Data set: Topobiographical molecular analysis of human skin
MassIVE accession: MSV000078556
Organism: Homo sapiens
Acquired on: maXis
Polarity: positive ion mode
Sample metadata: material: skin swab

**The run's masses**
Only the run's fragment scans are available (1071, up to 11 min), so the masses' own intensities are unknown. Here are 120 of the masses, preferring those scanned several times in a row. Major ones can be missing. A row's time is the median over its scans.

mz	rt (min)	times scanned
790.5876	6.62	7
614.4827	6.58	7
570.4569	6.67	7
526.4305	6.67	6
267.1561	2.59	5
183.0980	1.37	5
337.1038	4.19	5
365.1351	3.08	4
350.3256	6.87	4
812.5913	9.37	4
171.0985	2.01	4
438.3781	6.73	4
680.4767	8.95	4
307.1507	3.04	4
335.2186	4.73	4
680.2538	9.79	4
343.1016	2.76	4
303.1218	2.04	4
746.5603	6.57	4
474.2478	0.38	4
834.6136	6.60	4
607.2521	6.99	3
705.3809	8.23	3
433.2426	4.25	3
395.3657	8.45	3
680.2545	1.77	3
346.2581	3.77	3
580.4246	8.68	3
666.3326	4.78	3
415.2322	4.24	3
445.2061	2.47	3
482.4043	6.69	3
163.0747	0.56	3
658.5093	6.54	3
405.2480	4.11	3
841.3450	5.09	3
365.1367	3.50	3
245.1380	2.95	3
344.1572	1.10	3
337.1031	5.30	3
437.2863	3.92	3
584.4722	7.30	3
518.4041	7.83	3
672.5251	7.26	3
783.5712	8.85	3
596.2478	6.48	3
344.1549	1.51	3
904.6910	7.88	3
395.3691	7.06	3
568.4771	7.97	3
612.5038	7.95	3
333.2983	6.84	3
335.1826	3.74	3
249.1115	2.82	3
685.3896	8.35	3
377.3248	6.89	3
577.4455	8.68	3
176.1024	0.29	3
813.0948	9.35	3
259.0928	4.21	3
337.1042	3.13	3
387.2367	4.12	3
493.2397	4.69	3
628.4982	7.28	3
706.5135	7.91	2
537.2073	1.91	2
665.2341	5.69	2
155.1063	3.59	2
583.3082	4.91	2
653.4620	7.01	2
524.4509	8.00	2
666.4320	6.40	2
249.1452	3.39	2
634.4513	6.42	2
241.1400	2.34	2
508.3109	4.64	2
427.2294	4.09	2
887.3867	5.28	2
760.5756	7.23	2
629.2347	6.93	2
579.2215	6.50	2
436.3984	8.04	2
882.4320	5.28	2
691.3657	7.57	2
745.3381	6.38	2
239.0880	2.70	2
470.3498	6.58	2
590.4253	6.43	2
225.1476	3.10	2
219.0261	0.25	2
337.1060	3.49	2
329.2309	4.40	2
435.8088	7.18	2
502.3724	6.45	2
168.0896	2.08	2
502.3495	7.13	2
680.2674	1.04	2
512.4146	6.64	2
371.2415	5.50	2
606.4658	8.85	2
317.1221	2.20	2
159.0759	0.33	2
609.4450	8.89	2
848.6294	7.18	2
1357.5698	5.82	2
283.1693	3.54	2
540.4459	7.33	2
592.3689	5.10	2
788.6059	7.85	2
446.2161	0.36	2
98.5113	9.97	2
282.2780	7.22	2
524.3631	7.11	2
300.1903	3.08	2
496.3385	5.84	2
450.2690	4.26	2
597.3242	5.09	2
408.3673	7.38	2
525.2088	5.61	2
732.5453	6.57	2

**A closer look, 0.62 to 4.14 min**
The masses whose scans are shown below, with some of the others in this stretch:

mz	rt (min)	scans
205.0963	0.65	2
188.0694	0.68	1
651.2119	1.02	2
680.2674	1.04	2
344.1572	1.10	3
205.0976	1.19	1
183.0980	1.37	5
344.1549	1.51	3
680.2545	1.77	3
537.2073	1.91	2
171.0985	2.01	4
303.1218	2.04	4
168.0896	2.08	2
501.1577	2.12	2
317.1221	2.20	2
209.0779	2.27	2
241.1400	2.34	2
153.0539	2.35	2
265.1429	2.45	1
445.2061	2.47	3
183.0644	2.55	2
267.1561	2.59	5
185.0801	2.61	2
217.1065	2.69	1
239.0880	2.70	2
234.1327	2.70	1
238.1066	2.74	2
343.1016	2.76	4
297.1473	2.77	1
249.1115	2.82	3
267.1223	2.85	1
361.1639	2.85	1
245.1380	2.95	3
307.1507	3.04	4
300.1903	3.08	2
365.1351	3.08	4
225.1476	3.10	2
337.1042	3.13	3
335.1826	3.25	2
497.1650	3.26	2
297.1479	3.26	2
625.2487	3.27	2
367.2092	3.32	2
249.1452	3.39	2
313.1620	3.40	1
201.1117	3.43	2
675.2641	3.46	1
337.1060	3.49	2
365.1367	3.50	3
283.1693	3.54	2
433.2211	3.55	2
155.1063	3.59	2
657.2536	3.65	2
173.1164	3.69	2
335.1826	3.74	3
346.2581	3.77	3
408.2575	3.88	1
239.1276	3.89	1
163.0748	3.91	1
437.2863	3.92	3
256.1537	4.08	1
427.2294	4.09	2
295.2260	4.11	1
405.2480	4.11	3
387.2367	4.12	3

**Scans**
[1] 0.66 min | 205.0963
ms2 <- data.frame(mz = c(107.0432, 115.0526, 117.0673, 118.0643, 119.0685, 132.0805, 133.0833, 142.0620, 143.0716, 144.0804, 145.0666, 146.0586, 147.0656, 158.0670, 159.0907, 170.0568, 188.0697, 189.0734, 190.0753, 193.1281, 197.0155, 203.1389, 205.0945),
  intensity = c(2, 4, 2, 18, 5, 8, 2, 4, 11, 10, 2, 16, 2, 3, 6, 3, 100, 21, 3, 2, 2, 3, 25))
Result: [M+H]+ of C11H12N2O2, probably Tryptophan, NC(Cc1c[nH]c2ccccc12)C(=O)O. Class: Indoles and derivatives.
Possible structures for C11H12N2O2 [M+H]+ (probability):
  0.79 Tryptophan, NC(Cc1c[nH]c2ccccc12)C(=O)O
  0.21 other

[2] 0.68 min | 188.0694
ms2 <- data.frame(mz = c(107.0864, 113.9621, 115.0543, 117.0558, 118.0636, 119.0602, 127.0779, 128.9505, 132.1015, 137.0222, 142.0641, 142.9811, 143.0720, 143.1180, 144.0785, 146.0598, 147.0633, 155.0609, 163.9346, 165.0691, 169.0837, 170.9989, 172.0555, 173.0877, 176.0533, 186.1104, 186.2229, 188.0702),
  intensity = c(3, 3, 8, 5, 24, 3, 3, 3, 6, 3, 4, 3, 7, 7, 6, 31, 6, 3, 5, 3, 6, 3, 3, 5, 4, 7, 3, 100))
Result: Elutes with scan 1, and together they fit one molecule, C11H12N2O2, as [M+H]+ there and [M+H-NH3]+ here. So this ion is probably C11H10NO2+.

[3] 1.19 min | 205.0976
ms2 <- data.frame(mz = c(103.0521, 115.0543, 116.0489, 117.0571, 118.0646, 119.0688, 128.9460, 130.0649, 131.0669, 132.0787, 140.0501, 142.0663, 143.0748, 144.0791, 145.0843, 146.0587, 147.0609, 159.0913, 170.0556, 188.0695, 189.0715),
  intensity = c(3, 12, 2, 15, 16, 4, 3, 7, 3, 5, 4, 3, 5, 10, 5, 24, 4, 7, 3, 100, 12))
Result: Best structure, with high confidence: Tryptophan, NC(Cc1c[nH]c2ccccc12)C(=O)O (C11H12N2O2, [M+H]+). Class: Indoles and derivatives.
Possible structures for C11H12N2O2 [M+H]+ (probability):
  0.90 Tryptophan, NC(Cc1c[nH]c2ccccc12)C(=O)O
  0.10 other

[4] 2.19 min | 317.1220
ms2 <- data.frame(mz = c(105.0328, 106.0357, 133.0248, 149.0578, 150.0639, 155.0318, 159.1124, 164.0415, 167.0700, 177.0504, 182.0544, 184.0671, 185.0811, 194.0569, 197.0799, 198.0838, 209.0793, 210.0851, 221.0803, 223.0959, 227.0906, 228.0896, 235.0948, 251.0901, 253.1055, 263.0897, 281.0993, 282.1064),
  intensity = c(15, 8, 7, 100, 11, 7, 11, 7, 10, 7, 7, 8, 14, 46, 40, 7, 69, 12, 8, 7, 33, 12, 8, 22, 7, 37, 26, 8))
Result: Ion formula C14H21O8+; adduct and structure open. Possibly formed in the source.

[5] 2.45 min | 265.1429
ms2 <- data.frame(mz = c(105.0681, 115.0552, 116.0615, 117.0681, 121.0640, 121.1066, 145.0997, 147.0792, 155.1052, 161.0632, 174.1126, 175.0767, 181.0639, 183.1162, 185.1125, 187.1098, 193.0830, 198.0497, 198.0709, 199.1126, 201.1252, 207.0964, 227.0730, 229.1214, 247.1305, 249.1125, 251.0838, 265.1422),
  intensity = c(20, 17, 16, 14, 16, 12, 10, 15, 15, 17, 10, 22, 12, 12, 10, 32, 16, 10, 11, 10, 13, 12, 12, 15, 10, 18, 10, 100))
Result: Fragments: 249.1125 C14H17O4+, 187.1098 C13H15O+, 115.0552 C9H7+, 105.0681 C8H9+. Ion formula C15H21O4+; adduct and structure open.

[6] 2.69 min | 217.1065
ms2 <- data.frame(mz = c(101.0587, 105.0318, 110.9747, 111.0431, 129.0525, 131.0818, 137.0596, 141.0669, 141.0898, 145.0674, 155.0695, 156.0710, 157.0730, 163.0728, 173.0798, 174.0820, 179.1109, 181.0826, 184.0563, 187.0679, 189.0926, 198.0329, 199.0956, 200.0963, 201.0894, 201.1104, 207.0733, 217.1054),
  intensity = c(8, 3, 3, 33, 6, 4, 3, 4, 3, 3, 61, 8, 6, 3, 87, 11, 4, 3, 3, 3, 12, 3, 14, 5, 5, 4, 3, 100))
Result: [M+H]+ of C10H16O5; best candidate, uncertain: Lactone G (AA-DEG), O=C1CCCCC(=O)OCCOCCO1. A better scan would help confirm this.
Possible structures for C10H16O5 [M+H]+ (probability):
  0.55 Lactone G (AA-DEG), O=C1CCCCC(=O)OCCOCCO1
  0.45 other

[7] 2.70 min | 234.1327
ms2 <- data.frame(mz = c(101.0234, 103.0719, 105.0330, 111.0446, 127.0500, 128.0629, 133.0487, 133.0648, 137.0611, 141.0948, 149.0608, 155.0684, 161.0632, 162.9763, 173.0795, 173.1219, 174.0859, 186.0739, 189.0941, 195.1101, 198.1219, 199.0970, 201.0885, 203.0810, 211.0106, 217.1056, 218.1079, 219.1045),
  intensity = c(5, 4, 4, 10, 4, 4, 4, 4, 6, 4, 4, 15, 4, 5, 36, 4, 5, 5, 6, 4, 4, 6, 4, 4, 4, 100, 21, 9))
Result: Elutes with scan 6, and the two masses fit one molecule, C10H16O5, as [M+H]+ there and [M+NH4]+ here. The ion is then C10H20NO5+.

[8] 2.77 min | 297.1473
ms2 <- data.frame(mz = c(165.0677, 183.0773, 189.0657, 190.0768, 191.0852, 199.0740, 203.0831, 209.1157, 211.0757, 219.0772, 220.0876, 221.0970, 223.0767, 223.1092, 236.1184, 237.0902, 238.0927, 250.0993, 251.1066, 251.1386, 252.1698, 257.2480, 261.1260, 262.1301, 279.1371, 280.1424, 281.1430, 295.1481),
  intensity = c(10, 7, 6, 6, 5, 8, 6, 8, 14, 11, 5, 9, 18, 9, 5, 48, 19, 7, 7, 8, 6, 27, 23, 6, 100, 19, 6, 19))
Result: Peaks explained: 279.1371 C19H19O2+, 237.0902 C16H13O2+. C19H21O3+; most likely C19H20O3 as [M+H]+. No structure assigned.

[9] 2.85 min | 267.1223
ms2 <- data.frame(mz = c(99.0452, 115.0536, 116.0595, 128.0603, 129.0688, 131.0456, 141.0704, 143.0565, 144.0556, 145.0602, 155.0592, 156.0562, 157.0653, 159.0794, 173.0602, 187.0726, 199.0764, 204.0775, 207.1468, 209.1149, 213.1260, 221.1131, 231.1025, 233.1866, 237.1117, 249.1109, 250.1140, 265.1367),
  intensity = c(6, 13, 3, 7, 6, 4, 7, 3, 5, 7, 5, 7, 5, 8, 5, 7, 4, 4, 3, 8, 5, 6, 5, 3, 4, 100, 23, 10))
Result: Assigned ions: 249.1109 C14H17O4+, 209.1149 C12H17O3+, 159.0794 C11H11O+, 115.0536 C9H7+. Ion formula C14H19O5+; adduct and structure open.

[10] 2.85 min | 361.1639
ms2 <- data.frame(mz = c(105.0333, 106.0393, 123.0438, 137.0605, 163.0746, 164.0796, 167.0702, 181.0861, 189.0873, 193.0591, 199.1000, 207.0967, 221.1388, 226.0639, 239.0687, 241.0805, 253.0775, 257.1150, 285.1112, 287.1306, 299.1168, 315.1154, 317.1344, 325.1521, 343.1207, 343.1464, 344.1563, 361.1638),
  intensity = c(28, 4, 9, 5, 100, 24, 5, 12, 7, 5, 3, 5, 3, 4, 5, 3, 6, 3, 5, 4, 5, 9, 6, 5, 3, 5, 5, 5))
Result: Ion formula C20H25O6+; adduct and structure open.

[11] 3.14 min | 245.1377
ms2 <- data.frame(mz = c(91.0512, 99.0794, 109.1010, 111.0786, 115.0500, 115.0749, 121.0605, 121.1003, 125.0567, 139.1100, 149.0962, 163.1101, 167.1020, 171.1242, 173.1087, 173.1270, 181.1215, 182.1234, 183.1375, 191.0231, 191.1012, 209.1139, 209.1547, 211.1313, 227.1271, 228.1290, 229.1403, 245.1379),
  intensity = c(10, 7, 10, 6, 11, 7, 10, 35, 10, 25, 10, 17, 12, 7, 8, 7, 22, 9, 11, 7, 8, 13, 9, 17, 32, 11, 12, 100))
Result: Ion formula C12H21O5+; adduct and structure open.

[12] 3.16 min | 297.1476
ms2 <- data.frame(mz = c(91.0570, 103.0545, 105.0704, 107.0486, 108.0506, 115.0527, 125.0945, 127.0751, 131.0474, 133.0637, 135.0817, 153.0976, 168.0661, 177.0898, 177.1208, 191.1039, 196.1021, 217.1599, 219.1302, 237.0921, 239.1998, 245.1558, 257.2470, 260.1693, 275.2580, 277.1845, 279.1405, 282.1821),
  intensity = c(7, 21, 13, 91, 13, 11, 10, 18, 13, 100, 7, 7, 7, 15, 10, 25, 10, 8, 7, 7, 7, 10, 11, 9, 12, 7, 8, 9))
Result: Ion formula C19H21O3+; adduct and structure open. Possibly formed in the source.

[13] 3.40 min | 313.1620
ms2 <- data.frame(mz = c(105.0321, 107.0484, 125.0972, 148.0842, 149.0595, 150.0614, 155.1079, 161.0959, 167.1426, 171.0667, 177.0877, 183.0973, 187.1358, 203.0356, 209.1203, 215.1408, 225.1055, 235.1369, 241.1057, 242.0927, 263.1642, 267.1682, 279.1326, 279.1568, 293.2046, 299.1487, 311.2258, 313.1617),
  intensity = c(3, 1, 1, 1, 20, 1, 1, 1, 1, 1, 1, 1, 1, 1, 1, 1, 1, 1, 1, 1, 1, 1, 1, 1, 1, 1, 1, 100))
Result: C14H26NaO6+; most likely C14H26O6 as [M+Na]+. No structure assigned. Class: Fatty Acyls. This ion alone may not settle the call.

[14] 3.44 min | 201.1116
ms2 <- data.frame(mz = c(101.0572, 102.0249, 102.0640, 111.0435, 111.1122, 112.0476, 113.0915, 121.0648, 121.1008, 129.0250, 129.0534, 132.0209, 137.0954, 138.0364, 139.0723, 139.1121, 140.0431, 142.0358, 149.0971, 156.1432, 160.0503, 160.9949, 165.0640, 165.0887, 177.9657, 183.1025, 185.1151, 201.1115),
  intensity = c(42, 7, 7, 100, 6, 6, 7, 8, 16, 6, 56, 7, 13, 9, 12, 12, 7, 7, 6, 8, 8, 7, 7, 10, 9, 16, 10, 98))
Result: Assigned ions: 183.1025 C10H15O3+, 139.1121 C9H15O+, 137.0954 C9H13O+, 129.0534 C6H9O3+, 121.1008 C9H13+, 111.0435 C6H7O2+. Ion formula C10H17O4+; adduct and structure open.

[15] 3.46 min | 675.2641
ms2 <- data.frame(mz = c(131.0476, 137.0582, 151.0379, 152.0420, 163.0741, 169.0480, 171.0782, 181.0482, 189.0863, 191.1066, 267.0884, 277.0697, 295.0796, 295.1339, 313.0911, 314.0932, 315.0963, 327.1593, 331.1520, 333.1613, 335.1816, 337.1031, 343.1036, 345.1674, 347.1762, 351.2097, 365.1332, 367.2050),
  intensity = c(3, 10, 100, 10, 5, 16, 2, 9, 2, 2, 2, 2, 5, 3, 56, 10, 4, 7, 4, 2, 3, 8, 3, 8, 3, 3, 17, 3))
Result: C34H43O14+; most likely C34H42O14 as [M+H]+. No structure assigned. Class: Lignan glycosides.
Possible structures for C34H42O14 [M+H]+ (probability):
  0.48 COc1cc(CC(CO)C(CO)Cc2ccc(OC3OC(COC(=O)c4ccc(O)c(OC)c4)C(O)C(O)C3O)c(OC)c2)ccc1O
  0.52 other

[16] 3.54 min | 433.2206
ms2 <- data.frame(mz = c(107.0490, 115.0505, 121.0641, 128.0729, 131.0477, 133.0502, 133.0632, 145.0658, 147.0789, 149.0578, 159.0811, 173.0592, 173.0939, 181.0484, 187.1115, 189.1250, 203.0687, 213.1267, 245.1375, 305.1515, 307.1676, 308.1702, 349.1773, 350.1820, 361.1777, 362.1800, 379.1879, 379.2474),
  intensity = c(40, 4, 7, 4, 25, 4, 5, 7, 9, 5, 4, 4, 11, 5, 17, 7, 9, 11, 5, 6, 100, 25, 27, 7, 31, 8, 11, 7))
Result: C24H33O7+; most likely C24H32O7 as [M+H]+. No structure assigned.

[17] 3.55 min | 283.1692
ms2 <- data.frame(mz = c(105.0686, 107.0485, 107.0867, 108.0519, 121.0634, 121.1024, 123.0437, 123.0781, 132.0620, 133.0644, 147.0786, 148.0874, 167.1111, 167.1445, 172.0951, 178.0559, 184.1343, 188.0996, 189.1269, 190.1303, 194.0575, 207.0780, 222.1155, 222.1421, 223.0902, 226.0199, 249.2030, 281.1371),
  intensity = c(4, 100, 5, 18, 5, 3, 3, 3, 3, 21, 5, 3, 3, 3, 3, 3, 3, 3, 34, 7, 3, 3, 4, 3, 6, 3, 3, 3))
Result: Ion formula C19H23O2+; adduct and structure open.
Possible structures for C19H24O3 [M+H-H2O]+ (probability):
  0.10 Centrolobol, Oc1ccc(CCCCC(O)CCc2ccc(O)cc2)cc1
  0.90 other

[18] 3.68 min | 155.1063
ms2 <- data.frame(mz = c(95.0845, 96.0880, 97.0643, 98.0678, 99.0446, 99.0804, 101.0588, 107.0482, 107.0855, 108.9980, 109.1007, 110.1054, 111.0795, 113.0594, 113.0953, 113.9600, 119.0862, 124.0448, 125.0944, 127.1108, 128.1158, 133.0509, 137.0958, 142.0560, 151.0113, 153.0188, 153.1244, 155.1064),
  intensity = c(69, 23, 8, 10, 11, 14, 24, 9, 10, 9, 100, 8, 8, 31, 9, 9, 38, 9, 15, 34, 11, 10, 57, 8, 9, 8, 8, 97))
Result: Peaks explained: 137.0958 C9H13O+, 119.0862 C9H11+, 109.1007 C8H13+, 95.0845 C7H11+. C9H15O2+; most likely C9H14O2 as [M+H]+. No structure assigned.
Possible structures for C9H14O2 [M+H]+ (probability):
  0.19 5-pentyl-3H-furan-2-one, CCCCCC1=CCC(=O)O1
  0.05 4-pentyl-3H-furan-2-one, CCCCCC1=COC(=O)C1
  0.76 other

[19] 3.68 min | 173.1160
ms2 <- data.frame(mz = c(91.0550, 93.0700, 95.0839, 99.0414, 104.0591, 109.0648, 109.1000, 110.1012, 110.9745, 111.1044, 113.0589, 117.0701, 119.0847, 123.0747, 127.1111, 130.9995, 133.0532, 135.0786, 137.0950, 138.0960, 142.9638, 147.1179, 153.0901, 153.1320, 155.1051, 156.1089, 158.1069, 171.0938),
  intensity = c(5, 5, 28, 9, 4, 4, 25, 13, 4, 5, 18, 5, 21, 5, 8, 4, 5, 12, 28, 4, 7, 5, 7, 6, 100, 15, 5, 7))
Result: Peaks explained: 155.1051 C9H15O2+, 137.0950 C9H13O+, 109.1000 C8H13+, 95.0839 C7H11+. C9H17O3+; most likely C9H16O3 as [M+H]+. No structure assigned.
Possible structures for C9H16O3 [M+H]+ (probability):
  0.19 4-oxononanoic acid, CCCCCC(=O)CCC(=O)O
  0.06 6-(2-hydroxybutyl)oxan-2-one, CCC(O)CC1CCCC(=O)O1
  0.75 other

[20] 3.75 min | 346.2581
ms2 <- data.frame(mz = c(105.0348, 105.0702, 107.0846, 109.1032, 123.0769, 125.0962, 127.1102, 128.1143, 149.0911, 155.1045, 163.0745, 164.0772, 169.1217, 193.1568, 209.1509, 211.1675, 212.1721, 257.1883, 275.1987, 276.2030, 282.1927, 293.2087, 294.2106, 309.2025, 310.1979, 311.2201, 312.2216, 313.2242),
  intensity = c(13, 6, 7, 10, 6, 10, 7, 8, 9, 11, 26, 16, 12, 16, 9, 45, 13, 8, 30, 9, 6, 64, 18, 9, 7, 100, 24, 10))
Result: C18H36NO5+; most likely C18H32O5 as [M+NH4]+. No structure assigned.

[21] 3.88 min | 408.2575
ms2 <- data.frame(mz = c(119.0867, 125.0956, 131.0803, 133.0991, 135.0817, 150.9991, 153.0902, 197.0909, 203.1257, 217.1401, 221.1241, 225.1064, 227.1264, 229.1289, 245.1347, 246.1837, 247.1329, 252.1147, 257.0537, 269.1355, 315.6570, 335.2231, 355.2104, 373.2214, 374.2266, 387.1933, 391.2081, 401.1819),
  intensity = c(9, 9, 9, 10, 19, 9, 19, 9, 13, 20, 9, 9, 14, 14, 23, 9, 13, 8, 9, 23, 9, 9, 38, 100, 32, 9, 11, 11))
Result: Ion formula C19H38NO8+; adduct and structure open. This ion alone may not settle the call.

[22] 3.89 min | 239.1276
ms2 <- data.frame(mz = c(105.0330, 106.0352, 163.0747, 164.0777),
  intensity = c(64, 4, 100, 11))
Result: C13H19O4+; most likely C13H18O4 as [M+H]+. No structure assigned. Class: Benzene and substituted derivatives.

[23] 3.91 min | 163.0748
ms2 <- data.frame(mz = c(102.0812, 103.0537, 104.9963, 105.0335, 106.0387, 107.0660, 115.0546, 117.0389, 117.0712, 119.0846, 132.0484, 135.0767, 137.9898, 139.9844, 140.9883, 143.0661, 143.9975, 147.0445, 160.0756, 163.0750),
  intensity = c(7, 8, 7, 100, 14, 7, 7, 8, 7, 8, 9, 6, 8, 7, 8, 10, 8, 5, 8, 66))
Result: Fragment formulas: 119.0846 C9H11+, 105.0335 C7H5O+. Ion formula C10H11O2+; adduct and structure open. Possibly formed in the source.

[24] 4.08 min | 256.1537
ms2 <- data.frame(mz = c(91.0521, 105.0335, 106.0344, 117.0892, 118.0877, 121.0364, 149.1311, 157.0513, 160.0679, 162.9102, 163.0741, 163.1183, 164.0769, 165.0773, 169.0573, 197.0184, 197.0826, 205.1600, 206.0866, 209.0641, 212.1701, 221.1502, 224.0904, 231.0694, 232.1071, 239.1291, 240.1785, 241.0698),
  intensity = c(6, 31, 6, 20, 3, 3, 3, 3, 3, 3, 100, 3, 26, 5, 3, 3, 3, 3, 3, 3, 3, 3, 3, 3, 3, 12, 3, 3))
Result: Assigned product ions: 163.0741 C10H11O2+, 105.0335 C7H5O+. C13H22NO4+; most likely C13H18O4 as [M+NH4]+. No structure assigned. Class: Benzene and substituted derivatives.
Possible structures for C13H18O4 [M+NH4]+ (probability):
  0.28 1-(2-hydroxypropoxy)propan-2-yl benzoate, CC(O)COCC(C)OC(=O)c1ccccc1
  0.09 1-(1-hydroxypropan-2-yloxy)propan-2-yl benzoate, CC(CO)OCC(C)OC(=O)c1ccccc1
  0.07 2-(2-hydroxypropoxy)propyl benzoate, CC(O)COC(C)COC(=O)c1ccccc1
  0.03 2-(1-hydroxypropan-2-yloxy)propyl benzoate, CC(CO)OC(C)COC(=O)c1ccccc1
  0.53 other

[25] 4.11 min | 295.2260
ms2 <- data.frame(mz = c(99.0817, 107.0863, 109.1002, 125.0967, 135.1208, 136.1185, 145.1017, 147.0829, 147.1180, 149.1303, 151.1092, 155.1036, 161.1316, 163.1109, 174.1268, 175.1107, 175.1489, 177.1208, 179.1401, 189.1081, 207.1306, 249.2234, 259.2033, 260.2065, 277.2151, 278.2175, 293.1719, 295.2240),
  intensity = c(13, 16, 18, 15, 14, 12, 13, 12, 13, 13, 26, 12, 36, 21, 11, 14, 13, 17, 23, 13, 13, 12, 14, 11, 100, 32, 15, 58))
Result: Ion formula C18H31O3+; adduct and structure open.

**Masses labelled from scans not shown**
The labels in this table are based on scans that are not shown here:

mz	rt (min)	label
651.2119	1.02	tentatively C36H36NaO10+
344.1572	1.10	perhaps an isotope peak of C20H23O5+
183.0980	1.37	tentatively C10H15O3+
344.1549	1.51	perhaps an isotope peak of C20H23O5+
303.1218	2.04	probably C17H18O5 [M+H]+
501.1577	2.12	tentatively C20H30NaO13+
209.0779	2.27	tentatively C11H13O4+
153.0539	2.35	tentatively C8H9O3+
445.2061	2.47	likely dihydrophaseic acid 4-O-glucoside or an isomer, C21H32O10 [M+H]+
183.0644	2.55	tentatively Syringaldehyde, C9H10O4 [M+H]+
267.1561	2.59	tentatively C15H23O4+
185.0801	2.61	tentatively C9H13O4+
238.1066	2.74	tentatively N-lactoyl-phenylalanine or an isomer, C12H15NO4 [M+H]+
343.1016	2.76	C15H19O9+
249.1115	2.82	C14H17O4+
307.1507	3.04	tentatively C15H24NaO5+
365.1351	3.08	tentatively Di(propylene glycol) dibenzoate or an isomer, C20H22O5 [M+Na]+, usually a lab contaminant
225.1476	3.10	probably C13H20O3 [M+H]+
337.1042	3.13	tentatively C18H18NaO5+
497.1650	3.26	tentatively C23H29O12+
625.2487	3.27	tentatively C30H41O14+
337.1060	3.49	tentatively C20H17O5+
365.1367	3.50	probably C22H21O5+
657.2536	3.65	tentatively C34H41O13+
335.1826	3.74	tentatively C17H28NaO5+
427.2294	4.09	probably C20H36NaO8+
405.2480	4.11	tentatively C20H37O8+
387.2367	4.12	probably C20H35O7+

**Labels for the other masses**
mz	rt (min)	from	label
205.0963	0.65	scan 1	likely Tryptophan, C11H12N2O2 [M+H]+
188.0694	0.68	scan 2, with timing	probably [M+H-NH3]+ of the molecule that gives 205.0963 (likely Tryptophan)
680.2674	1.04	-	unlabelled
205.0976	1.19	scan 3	Tryptophan, C11H12N2O2 [M+H]+
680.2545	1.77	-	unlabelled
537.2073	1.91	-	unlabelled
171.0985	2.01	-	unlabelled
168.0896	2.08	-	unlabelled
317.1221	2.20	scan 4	C14H21O8+
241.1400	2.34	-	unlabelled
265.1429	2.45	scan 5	C15H21O4+
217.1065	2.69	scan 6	tentatively Lactone G (AA-DEG), C10H16O5 [M+H]+, usually a lab contaminant
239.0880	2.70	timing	probably [M+Na]+ of the molecule that gives 217.1065 (tentatively Lactone G (AA-DEG)), usually a lab contaminant
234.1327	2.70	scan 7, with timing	probably [M+NH4]+ of the molecule that gives 217.1065 (tentatively Lactone G (AA-DEG)), usually a lab contaminant
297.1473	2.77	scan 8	probably C19H20O3 [M+H]+
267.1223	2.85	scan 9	C14H19O5+
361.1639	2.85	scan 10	C20H25O6+
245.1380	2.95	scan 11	C12H21O5+
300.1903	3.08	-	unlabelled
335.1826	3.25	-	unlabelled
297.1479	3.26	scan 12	C19H21O3+
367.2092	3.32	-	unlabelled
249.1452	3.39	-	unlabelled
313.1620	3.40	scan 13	probably C14H26O6 [M+Na]+
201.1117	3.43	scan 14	C10H17O4+
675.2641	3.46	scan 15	probably C34H42O14 [M+H]+
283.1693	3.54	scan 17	C19H23O2+
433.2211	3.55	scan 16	probably C24H32O7 [M+H]+
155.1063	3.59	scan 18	probably C9H14O2 [M+H]+
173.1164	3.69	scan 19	probably C9H16O3 [M+H]+
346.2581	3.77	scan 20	probably C18H32O5 [M+NH4]+
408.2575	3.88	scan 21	probably C19H38NO8+
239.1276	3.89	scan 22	probably C13H18O4 [M+H]+
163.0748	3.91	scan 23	C10H11O2+
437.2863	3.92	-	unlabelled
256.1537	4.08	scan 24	probably C13H18O4 [M+NH4]+
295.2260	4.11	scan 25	C18H31O3+

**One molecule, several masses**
- At 0.65 min, 2 masses probably come from one molecule, likely Tryptophan (C11H12N2O2): 205.0963 [M+H]+ and 188.0694 [M+H-NH3]+.
- At 2.69 min, 3 masses probably come from one molecule, tentatively Lactone G (AA-DEG) (C10H16O5), usually a lab contaminant: 217.1065 [M+H]+, 239.0880 [M+Na]+ and 234.1327 [M+NH4]+.